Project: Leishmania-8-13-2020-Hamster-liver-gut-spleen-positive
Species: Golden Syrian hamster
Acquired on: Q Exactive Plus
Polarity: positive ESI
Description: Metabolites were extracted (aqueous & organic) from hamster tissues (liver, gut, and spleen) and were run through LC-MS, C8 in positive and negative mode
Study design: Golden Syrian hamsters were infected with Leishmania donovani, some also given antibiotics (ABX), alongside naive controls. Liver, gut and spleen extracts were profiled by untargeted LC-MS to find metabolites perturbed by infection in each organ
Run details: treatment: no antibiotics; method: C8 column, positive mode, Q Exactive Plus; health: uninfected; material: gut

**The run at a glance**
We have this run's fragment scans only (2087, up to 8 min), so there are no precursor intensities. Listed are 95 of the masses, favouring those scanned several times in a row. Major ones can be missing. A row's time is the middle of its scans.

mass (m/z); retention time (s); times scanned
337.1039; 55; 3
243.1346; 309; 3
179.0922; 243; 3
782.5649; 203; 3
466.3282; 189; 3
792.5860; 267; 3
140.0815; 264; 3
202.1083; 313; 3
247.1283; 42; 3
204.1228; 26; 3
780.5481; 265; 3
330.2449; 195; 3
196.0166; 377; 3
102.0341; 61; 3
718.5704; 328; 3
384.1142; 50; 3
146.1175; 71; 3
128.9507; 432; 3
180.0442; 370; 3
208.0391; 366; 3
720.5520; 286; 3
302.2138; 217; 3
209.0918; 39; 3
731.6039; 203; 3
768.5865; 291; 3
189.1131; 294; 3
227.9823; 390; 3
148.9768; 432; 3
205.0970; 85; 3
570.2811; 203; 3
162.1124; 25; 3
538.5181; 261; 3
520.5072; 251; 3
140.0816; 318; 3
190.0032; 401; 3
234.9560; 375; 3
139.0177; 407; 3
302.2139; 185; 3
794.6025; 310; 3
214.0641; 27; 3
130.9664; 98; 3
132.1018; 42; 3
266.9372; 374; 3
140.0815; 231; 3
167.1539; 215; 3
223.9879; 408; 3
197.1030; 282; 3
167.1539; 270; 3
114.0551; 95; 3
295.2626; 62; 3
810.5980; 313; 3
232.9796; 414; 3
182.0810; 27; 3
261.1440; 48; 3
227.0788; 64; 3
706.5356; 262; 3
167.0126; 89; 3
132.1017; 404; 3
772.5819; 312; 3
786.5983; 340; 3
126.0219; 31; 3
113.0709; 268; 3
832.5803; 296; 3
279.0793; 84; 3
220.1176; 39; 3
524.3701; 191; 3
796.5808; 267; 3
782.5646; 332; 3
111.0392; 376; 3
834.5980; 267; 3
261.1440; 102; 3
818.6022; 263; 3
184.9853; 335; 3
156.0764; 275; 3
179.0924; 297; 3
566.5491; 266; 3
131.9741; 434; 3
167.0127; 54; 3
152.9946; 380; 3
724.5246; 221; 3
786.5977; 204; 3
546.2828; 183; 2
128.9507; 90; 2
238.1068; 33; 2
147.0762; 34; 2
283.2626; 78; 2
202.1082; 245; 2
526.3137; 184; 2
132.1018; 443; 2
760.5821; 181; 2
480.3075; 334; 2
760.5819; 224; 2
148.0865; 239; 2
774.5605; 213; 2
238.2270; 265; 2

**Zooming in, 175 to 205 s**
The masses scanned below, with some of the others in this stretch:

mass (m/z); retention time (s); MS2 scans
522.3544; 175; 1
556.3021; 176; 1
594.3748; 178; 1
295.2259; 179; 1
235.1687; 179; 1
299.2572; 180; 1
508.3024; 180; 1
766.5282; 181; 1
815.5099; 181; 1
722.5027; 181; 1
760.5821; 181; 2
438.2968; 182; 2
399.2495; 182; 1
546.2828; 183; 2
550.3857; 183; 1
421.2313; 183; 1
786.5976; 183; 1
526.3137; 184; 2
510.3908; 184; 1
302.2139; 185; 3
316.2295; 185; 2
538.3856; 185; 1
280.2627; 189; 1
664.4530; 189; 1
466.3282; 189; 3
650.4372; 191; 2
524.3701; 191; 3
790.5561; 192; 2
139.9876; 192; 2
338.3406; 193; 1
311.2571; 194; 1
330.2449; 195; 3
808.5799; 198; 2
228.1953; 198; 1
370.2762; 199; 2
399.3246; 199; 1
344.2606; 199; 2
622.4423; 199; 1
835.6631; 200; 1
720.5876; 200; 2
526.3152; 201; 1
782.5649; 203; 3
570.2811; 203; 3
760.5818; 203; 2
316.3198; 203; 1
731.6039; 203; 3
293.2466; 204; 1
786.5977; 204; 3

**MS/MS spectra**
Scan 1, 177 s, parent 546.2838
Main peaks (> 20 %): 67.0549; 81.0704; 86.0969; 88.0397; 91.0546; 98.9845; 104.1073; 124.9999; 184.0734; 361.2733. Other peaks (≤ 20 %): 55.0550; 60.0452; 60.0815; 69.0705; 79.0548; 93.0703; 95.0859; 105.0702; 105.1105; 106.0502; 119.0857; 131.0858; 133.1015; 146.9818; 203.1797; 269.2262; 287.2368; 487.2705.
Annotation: A weak lead: LPS 20:4, C26H44NO9P, [M+H]+. This scan alone may not settle the call.
Fragment ions: 487.2705 C24H42NO7P+• | 361.2733 C23H37O3+ | 287.2368 C20H31O+ | 269.2262 C20H29+ | 203.1797 C15H23+ | 184.0734 C5H15NO4P+ | 133.1015 C10H13+ | 131.0858 C10H11+ | 124.9999 C2H6O4P+ | 119.0857 C9H11+ | 106.0502 C3H8NO3+ | 105.0702 C8H9+ | 104.1073 C5H14NO+ | 98.9845 H4O4P+ | 95.0859 C7H11+ | 93.0703 C7H9+ | 91.0546 C7H7+ | 88.0397 C3H6NO2+ | 86.0969 C5H12N+ | 81.0704 C6H9+ | 79.0548 C6H7+ | 69.0705 C5H9+ | 67.0549 C5H7+ | 60.0815 C3H10N+ | 60.0452 C2H6NO+ | 55.0550 C4H7+

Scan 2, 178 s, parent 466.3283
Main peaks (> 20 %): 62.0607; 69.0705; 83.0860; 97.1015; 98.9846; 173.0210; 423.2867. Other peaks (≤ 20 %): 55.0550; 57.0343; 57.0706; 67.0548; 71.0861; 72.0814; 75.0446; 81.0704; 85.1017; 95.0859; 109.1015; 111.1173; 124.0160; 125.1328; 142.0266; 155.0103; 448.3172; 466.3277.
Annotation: Ion C23H49NO6P+, likely [M+H]+ of C23H48NO6P; structure open. Likely class: Glycerophospholipids.
Fragment ions: 466.3277 precursor | 423.2867 C21H44O6P+ (C2H5N lost) | 173.0210 C3H10O6P+ | 155.0103 C3H8O5P+ | 142.0266 C2H9NO4P+ | 124.0160 C2H7NO3P+ | 111.1173 C8H15+ | 109.1015 C8H13+ | 98.9846 H4O4P+ | 97.1015 C7H13+ | 95.0859 C7H11+ | 85.1017 C6H13+ | 83.0860 C6H11+ | 81.0704 C6H9+ | 75.0446 C3H7O2+ | 71.0861 C5H11+ | 69.0705 C5H9+ | 67.0548 C5H7+ | 62.0607 C2H8NO+ | 57.0706 C4H9+ | 57.0343 C3H5O+ | 55.0550 C4H7+

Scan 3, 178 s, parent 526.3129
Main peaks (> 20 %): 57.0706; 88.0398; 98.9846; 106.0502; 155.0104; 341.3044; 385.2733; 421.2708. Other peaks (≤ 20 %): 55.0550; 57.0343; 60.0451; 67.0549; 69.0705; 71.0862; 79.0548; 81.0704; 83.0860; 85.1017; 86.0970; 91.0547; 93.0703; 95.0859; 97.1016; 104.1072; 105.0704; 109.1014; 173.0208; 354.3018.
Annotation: A weak lead: LPS 18:0, C24H48NO9P, [M+H]+.
Fragment ions: 421.2708 C21H42O6P+ | 385.2733 C18H42O6P+ | 354.3018 C21H40NO3+ | 341.3044 C21H41O3+ | 173.0208 C3H10O6P+ | 155.0104 C3H8O5P+ | 109.1014 C8H13+ | 106.0502 C3H8NO3+ | 105.0704 C8H9+ | 104.1072 C5H14NO+ | 98.9846 H4O4P+ | 97.1016 C7H13+ | 95.0859 C7H11+ | 93.0703 C7H9+ | 91.0547 C7H7+ | 88.0398 C3H6NO2+ | 86.0970 C5H12N+ | 85.1017 C6H13+ | 83.0860 C6H11+ | 81.0704 C6H9+ | 79.0548 C6H7+ | 71.0862 C5H11+ | 69.0705 C5H9+ | 67.0549 C5H7+ | 60.0451 C2H6NO+ | 57.0706 C4H9+ | 57.0343 C3H5O+ | 55.0550 C4H7+

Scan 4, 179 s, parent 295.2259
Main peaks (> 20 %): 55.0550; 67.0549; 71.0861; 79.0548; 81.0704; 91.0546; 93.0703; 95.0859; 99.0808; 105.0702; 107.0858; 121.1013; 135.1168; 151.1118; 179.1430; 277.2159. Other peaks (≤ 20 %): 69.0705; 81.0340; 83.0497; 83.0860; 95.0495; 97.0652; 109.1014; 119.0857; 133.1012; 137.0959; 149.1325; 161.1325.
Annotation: A weak lead: FA 18:3;O, C18H30O3, [M+H]+.
Fragment ions: 277.2159 C18H29O2+ (H2O lost) | 179.1430 C12H19O+ | 161.1325 C12H17+ | 151.1118 C10H15O+ | 149.1325 C11H17+ | 137.0959 C9H13O+ | 135.1168 C10H15+ | 133.1012 C10H13+ | 121.1013 C9H13+ | 119.0857 C9H11+ | 109.1014 C8H13+ | 107.0858 C8H11+ | 105.0702 C8H9+ | 99.0808 C6H11O+ | 97.0652 C6H9O+ | 95.0859 C7H11+ | 95.0495 C6H7O+ | 93.0703 C7H9+ | 91.0546 C7H7+ | 83.0860 C6H11+ | 83.0497 C5H7O+ | 81.0704 C6H9+ | 81.0340 C5H5O+ | 79.0548 C6H7+ | 71.0861 C5H11+ | 69.0705 C5H9+ | 67.0549 C5H7+ | 55.0550 C4H7+

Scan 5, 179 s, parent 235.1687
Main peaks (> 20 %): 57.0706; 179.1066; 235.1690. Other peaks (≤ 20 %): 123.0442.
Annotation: The ion is C15H23O2+.
Fragment ions: 235.1690 precursor | 179.1066 C11H15O2+ (C4H8 lost) | 123.0442 C7H7O2+ | 57.0706 C4H9+

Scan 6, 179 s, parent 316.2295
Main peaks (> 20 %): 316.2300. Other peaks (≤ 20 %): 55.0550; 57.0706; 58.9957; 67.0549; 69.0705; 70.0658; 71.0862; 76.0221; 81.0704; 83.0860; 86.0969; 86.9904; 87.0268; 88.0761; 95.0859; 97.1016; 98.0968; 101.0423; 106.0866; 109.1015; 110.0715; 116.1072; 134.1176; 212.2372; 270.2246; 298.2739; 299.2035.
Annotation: Ion C17H34NO2S+, likely [M+H]+ of C17H33NO2S; structure open. Likely class: Carboxylic acids and derivatives.
Fragment ions: 316.2300 precursor | 299.2035 C17H31O2S+ (NH3 lost) | 270.2246 C16H32NS+ (CH2O2 lost) | 212.2372 C14H30N+ | 134.1176 C6H16NO2+ | 116.1072 C6H14NO+ | 109.1015 C8H13+ | 106.0866 C4H12NO2+ | 101.0423 C5H9S+ | 98.0968 C6H12N+ | 97.1016 C7H13+ | 95.0859 C7H11+ | 88.0761 C4H10NO+ | 87.0268 C4H7S+ | 86.9904 C3H3OS+ | 86.0969 C5H12N+ | 83.0860 C6H11+ | 81.0704 C6H9+ | 76.0221 C2H6NS+ | 71.0862 C5H11+ | 70.0658 C4H8N+ | 69.0705 C5H9+ | 67.0549 C5H7+ | 58.9957 C2H3S+ | 57.0706 C4H9+ | 55.0550 C4H7+
Candidates for C17H33NO2S [M+H]+, with the chance of each: 2-tridecyl-1,3-thiazolidine-4-carboxylic acid, CCCCCCCCCCCCCC1NC(C(=O)O)CS1 (42%) | something else (58%)

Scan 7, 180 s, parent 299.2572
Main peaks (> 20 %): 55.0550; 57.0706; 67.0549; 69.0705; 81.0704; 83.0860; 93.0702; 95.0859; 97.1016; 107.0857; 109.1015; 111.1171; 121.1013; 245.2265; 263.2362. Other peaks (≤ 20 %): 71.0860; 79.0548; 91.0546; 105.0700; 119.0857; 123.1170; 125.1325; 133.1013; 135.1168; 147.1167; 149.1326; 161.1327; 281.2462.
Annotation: The ion is C18H35O3+.
Fragment ions: 245.2265 C18H29+ (3 H2O lost) | 161.1327 C12H17+ | 149.1326 C11H17+ | 147.1167 C11H15+ | 135.1168 C10H15+ | 133.1013 C10H13+ | 125.1325 C9H17+ | 123.1170 C9H15+ | 121.1013 C9H13+ | 119.0857 C9H11+ | 111.1171 C8H15+ | 109.1015 C8H13+ | 107.0857 C8H11+ | 105.0700 C8H9+ | 97.1016 C7H13+ | 95.0859 C7H11+ | 93.0702 C7H9+ | 91.0546 C7H7+ | 83.0860 C6H11+ | 81.0704 C6H9+ | 79.0548 C6H7+ | 71.0860 C5H11+ | 69.0705 C5H9+ | 67.0549 C5H7+ | 57.0706 C4H9+ | 55.0550 C4H7+

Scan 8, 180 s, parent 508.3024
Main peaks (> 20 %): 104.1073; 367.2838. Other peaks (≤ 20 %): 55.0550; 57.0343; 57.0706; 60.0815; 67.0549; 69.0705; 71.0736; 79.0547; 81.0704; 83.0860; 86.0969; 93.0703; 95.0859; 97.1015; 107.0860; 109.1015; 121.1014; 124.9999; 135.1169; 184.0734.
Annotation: The ion is C24H47NO8P+.
Fragment ions: 367.2838 C22H39O4+ | 184.0734 C5H15NO4P+ | 124.9999 C2H6O4P+ | 121.1014 C9H13+ | 104.1073 C5H14NO+ | 97.1015 C7H13+ | 95.0859 C7H11+ | 93.0703 C7H9+ | 86.0969 C5H12N+ | 83.0860 C6H11+ | 81.0704 C6H9+ | 69.0705 C5H9+ | 67.0549 C5H7+ | 60.0815 C3H10N+ | 57.0706 C4H9+ | 55.0550 C4H7+

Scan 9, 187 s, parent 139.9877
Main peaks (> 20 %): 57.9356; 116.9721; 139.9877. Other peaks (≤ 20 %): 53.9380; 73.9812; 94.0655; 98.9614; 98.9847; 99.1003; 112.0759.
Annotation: Likely inorganic or metal-containing ion.

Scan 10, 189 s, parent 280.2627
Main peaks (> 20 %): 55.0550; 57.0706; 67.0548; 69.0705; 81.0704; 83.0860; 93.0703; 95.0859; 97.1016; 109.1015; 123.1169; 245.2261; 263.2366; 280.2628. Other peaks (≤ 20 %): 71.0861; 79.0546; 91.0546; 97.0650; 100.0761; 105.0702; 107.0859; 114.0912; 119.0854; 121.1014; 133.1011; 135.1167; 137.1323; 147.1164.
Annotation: The ion is C18H34NO+. Likely class: Fatty Acyls.
Fragment ions: 280.2628 precursor | 263.2366 C18H31O+ (NH3 lost) | 245.2261 C18H29+ (H2O + NH3 lost) | 147.1164 C11H15+ | 137.1323 C10H17+ | 135.1167 C10H15+ | 133.1011 C10H13+ | 123.1169 C9H15+ | 121.1014 C9H13+ | 119.0854 C9H11+ | 114.0912 C6H12NO+ | 109.1015 C8H13+ | 107.0859 C8H11+ | 105.0702 C8H9+ | 100.0761 C5H10NO+ | 97.1016 C7H13+ | 97.0650 C6H9O+ | 95.0859 C7H11+ | 93.0703 C7H9+ | 91.0546 C7H7+ | 83.0860 C6H11+ | 81.0704 C6H9+ | 79.0546 C6H7+ | 71.0861 C5H11+ | 69.0705 C5H9+ | 67.0548 C5H7+ | 57.0706 C4H9+ | 55.0550 C4H7+

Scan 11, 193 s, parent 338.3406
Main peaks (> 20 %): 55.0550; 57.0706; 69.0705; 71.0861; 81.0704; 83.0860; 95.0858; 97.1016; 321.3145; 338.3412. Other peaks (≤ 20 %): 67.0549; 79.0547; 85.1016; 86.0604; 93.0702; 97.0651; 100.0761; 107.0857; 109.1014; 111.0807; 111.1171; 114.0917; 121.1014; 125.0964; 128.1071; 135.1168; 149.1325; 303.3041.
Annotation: Ion C22H44NO+, likely [M+H]+ of C22H43NO; structure open. Likely class: Fatty Acyls.
Fragment ions: 338.3412 precursor | 321.3145 C22H41O+ (NH3 lost) | 303.3041 C22H39+ (H2O + NH3 lost) | 149.1325 C11H17+ | 135.1168 C10H15+ | 128.1071 C7H14NO+ | 125.0964 C8H13O+ | 121.1014 C9H13+ | 114.0917 C6H12NO+ | 111.1171 C8H15+ | 111.0807 C7H11O+ | 109.1014 C8H13+ | 107.0857 C8H11+ | 100.0761 C5H10NO+ | 97.1016 C7H13+ | 97.0651 C6H9O+ | 95.0858 C7H11+ | 93.0702 C7H9+ | 86.0604 C4H8NO+ | 85.1016 C6H13+ | 83.0860 C6H11+ | 81.0704 C6H9+ | 79.0547 C6H7+ | 71.0861 C5H11+ | 69.0705 C5H9+ | 67.0549 C5H7+ | 57.0706 C4H9+ | 55.0550 C4H7+

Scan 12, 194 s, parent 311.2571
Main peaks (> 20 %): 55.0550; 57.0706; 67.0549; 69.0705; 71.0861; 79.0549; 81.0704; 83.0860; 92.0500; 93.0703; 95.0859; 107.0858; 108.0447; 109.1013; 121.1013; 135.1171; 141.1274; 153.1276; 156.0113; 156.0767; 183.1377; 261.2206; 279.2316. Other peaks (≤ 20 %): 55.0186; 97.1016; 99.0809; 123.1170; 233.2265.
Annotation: The ion is C19H35O3+.
Fragment ions: 279.2316 C18H31O2+ (CH4O lost) | 233.2265 C17H29+ (C2H6O3 lost) | 183.1377 C11H19O2+ | 153.1276 C10H17O+ | 141.1274 C9H17O+ | 135.1171 C10H15+ | 123.1170 C9H15+ | 121.1013 C9H13+ | 109.1013 C8H13+ | 107.0858 C8H11+ | 99.0809 C6H11O+ | 97.1016 C7H13+ | 95.0859 C7H11+ | 93.0703 C7H9+ | 83.0860 C6H11+ | 81.0704 C6H9+ | 79.0549 C6H7+ | 71.0861 C5H11+ | 69.0705 C5H9+ | 67.0549 C5H7+ | 57.0706 C4H9+ | 55.0550 C4H7+ | 55.0186 C3H3O+

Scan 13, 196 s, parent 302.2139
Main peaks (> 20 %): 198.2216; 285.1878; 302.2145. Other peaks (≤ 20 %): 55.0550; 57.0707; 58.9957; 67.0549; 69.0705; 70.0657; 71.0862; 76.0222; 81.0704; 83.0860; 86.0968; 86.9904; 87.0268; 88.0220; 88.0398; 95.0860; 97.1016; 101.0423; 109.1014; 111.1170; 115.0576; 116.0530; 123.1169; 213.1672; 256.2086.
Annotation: [M+H]+ of C16H31NO2S; a weak lead is 2-dodecyl-1,3-thiazolidine-4-carboxylic acid, CCCCCCCCCCCCC1NC(C(=O)O)CS1 or something close to it. Likely class: Carboxylic acids and derivatives.
Fragment ions: 302.2145 precursor | 285.1878 C16H29O2S+ (NH3 lost) | 213.1672 C13H25S+ (C3H7NO2 lost) | 198.2216 C13H28N+ | 123.1169 C9H15+ | 116.0530 C5H10NS+ | 115.0576 C6H11S+ | 111.1170 C8H15+ | 109.1014 C8H13+ | 101.0423 C5H9S+ | 97.1016 C7H13+ | 95.0860 C7H11+ | 88.0398 C3H6NO2+ | 88.0220 C3H6NS+ | 87.0268 C4H7S+ | 86.9904 C3H3OS+ | 86.0968 C5H12N+ | 83.0860 C6H11+ | 81.0704 C6H9+ | 76.0222 C2H6NS+ | 71.0862 C5H11+ | 70.0657 C4H8N+ | 69.0705 C5H9+ | 67.0549 C5H7+ | 58.9957 C2H3S+ | 57.0707 C4H9+ | 55.0550 C4H7+

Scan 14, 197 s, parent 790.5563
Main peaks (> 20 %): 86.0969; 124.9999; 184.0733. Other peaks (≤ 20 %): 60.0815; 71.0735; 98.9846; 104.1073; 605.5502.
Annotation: A weak lead: PC 34:2;O2, C42H80NO10P, [M+H]+.
Fragment ions: 605.5502 C39H73O4+ | 184.0733 C5H15NO4P+ | 124.9999 C2H6O4P+ | 86.0969 C5H12N+ | 60.0815 C3H10N+

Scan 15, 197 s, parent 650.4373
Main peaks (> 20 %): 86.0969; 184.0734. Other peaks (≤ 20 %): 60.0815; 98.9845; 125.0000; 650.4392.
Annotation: Probably PC 25:1;O, C33H65NO9P, as [M]+.
Fragment ions: 650.4392 precursor | 184.0734 C5H15NO4P+ | 125.0000 C2H6O4P+ | 86.0969 C5H12N+ | 60.0815 C3H10N+

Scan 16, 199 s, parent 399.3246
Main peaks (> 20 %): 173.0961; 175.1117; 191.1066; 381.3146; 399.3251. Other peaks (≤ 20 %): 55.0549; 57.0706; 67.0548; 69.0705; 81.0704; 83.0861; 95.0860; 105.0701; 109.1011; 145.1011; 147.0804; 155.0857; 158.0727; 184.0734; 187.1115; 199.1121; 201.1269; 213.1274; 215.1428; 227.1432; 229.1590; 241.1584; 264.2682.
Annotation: Ion C27H43O2+, likely [M+H]+ of C27H42O2; structure open. Likely class: Steroids and steroid derivatives.
Fragment ions: 399.3251 precursor | 381.3146 C27H41O+ (H2O lost) | 241.1584 C17H21O+ | 227.1432 C16H19O+ | 215.1428 C15H19O+ | 213.1274 C15H17O+ | 191.1066 C12H15O2+ | 187.1115 C13H15O+ | 175.1117 C12H15O+ | 173.0961 C12H13O+ | 147.0804 C10H11O+ | 145.1011 C11H13+ | 109.1011 C8H13+ | 105.0701 C8H9+ | 95.0860 C7H11+ | 83.0861 C6H11+ | 81.0704 C6H9+ | 69.0705 C5H9+ | 67.0548 C5H7+ | 57.0706 C4H9+ | 55.0549 C4H7+
Candidates for C27H42O2 [M+H]+, with the chance of each: CC(C)CCCC(C)C1CCC2C3=C(CCC21C)C1(C)CCC(O)CC1=CC3=O (44%) | CC1=C(C=CC2=CCCC3(C)C2CCC3C(C)CCCC(C)C)CC(O)CC1=O (7%) | something else (49%)

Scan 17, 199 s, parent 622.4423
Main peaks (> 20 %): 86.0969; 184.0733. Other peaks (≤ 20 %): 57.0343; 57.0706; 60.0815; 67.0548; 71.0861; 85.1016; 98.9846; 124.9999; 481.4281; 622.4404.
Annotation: The ion is C32H65NO8P+. Likely class: Glycerophospholipids.
Fragment ions: 622.4404 precursor | 481.4281 C30H57O4+ | 184.0733 C5H15NO4P+ | 124.9999 C2H6O4P+ | 86.0969 C5H12N+ | 85.1016 C6H13+ | 71.0861 C5H11+ | 60.0815 C3H10N+ | 57.0706 C4H9+

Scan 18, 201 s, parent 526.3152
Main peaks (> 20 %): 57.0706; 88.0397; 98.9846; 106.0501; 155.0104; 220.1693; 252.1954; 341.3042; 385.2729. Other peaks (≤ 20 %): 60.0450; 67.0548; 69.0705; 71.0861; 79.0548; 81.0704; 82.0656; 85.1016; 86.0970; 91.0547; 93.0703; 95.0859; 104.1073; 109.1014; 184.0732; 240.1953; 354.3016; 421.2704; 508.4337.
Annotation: A weak lead: LPS 18:0, C24H48NO9P, [M+H]+. This scan alone may not settle the call.
Fragment ions: 385.2729 C18H42O6P+ | 354.3016 C21H40NO3+ | 252.1954 C15H26NO2+ | 240.1953 C14H26NO2+ | 220.1693 C14H22NO+ | 184.0732 C5H15NO4P+ | 155.0104 C3H8O5P+ | 109.1014 C8H13+ | 106.0501 C3H8NO3+ | 104.1073 C5H14NO+ | 98.9846 H4O4P+ | 95.0859 C7H11+ | 93.0703 C7H9+ | 91.0547 C7H7+ | 88.0397 C3H6NO2+ | 86.0970 C5H12N+ | 85.1016 C6H13+ | 82.0656 C5H8N+ | 81.0704 C6H9+ | 79.0548 C6H7+ | 71.0861 C5H11+ | 69.0705 C5H9+ | 67.0548 C5H7+ | 60.0450 C2H6NO+ | 57.0706 C4H9+

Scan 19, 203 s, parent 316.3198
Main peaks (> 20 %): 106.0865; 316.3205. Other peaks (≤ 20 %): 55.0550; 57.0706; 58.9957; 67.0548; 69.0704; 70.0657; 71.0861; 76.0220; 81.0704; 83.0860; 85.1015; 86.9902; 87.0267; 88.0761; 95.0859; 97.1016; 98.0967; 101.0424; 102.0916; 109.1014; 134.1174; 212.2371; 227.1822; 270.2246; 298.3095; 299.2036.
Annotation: The ion is C19H42NO2+. This scan alone may not settle the call.
Fragment ions: 316.3205 precursor | 212.2371 C14H30N+ | 109.1014 C8H13+ | 97.1016 C7H13+ | 95.0859 C7H11+ | 85.1015 C6H13+ | 83.0860 C6H11+ | 81.0704 C6H9+ | 71.0861 C5H11+ | 69.0704 C5H9+ | 67.0548 C5H7+ | 57.0706 C4H9+ | 55.0550 C4H7+

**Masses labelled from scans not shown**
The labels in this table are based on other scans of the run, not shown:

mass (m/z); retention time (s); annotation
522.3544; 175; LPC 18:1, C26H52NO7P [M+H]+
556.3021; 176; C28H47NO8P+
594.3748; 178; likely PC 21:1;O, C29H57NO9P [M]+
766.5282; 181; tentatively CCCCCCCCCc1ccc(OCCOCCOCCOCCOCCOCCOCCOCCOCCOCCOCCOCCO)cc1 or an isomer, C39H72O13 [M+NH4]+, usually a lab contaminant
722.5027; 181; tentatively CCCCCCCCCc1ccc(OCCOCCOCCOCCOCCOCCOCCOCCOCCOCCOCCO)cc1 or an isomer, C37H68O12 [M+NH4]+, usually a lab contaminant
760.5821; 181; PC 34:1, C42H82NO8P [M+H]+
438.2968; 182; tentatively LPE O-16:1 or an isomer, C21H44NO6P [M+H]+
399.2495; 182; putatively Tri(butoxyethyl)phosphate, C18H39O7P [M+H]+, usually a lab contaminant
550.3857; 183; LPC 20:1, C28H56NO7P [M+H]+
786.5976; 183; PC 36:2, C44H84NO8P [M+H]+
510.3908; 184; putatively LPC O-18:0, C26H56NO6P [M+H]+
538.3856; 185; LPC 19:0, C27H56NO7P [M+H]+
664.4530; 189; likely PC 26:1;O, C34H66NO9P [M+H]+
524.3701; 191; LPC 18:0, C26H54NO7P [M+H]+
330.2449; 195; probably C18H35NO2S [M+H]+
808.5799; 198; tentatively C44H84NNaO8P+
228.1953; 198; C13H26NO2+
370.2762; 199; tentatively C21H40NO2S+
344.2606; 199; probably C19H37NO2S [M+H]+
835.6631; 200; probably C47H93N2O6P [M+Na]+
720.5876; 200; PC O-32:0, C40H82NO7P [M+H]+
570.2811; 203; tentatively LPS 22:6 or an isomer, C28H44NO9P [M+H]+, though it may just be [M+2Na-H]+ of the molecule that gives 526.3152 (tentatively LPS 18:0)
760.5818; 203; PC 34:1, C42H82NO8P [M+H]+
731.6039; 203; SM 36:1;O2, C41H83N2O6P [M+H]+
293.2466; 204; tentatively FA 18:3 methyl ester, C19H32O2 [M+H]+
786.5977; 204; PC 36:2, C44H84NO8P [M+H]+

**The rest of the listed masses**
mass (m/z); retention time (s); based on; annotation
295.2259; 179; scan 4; tentatively FA 18:3;O, C18H30O3 [M+H]+
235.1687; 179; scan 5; C15H23O2+
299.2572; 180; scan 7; C18H35O3+
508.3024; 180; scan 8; C24H47NO8P+
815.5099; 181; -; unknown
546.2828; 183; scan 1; tentatively LPS 20:4, C26H44NO9P [M+H]+
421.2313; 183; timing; probably [M+Na]+ of the molecule that gives 399.2495 (putatively Tri(butoxyethyl)phosphate), usually a lab contaminant
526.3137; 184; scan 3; tentatively LPS 18:0, C24H48NO9P [M+H]+
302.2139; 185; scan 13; tentatively 2-dodecyl-1,3-thiazolidine-4-carboxylic acid or an isomer, C16H31NO2S [M+H]+
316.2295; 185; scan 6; probably C17H33NO2S [M+H]+
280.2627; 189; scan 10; C18H34NO+
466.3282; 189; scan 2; probably C23H48NO6P [M+H]+
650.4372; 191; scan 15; likely PC 25:1;O, C33H65NO9P [M]+
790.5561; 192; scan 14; tentatively PC 34:2;O2, C42H80NO10P [M+H]+
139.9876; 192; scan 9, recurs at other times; probably an inorganic or metal-containing ion (perhaps background, or a peak's tail)
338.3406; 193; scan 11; probably C22H43NO [M+H]+
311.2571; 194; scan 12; C19H35O3+
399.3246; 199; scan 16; probably C27H42O2 [M+H]+
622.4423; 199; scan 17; C32H65NO8P+
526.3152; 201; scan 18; tentatively LPS 18:0, C24H48NO9P [M+H]+
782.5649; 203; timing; probably [M+Na]+ of the molecule that gives 760.5818 (PC 34:1)
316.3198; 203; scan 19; probably C19H42NO2+

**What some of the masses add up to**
- At 182 s, 2 masses probably come from one molecule, putatively Tri(butoxyethyl)phosphate (C18H39O7P), usually a lab contaminant: 399.2495 [M+H]+ and 421.2313 [M+Na]+.
- At 203 s, 2 masses probably come from one molecule, PC 34:1 (C42H82NO8P): 760.5818 [M+H]+ and 782.5649 [M+Na]+.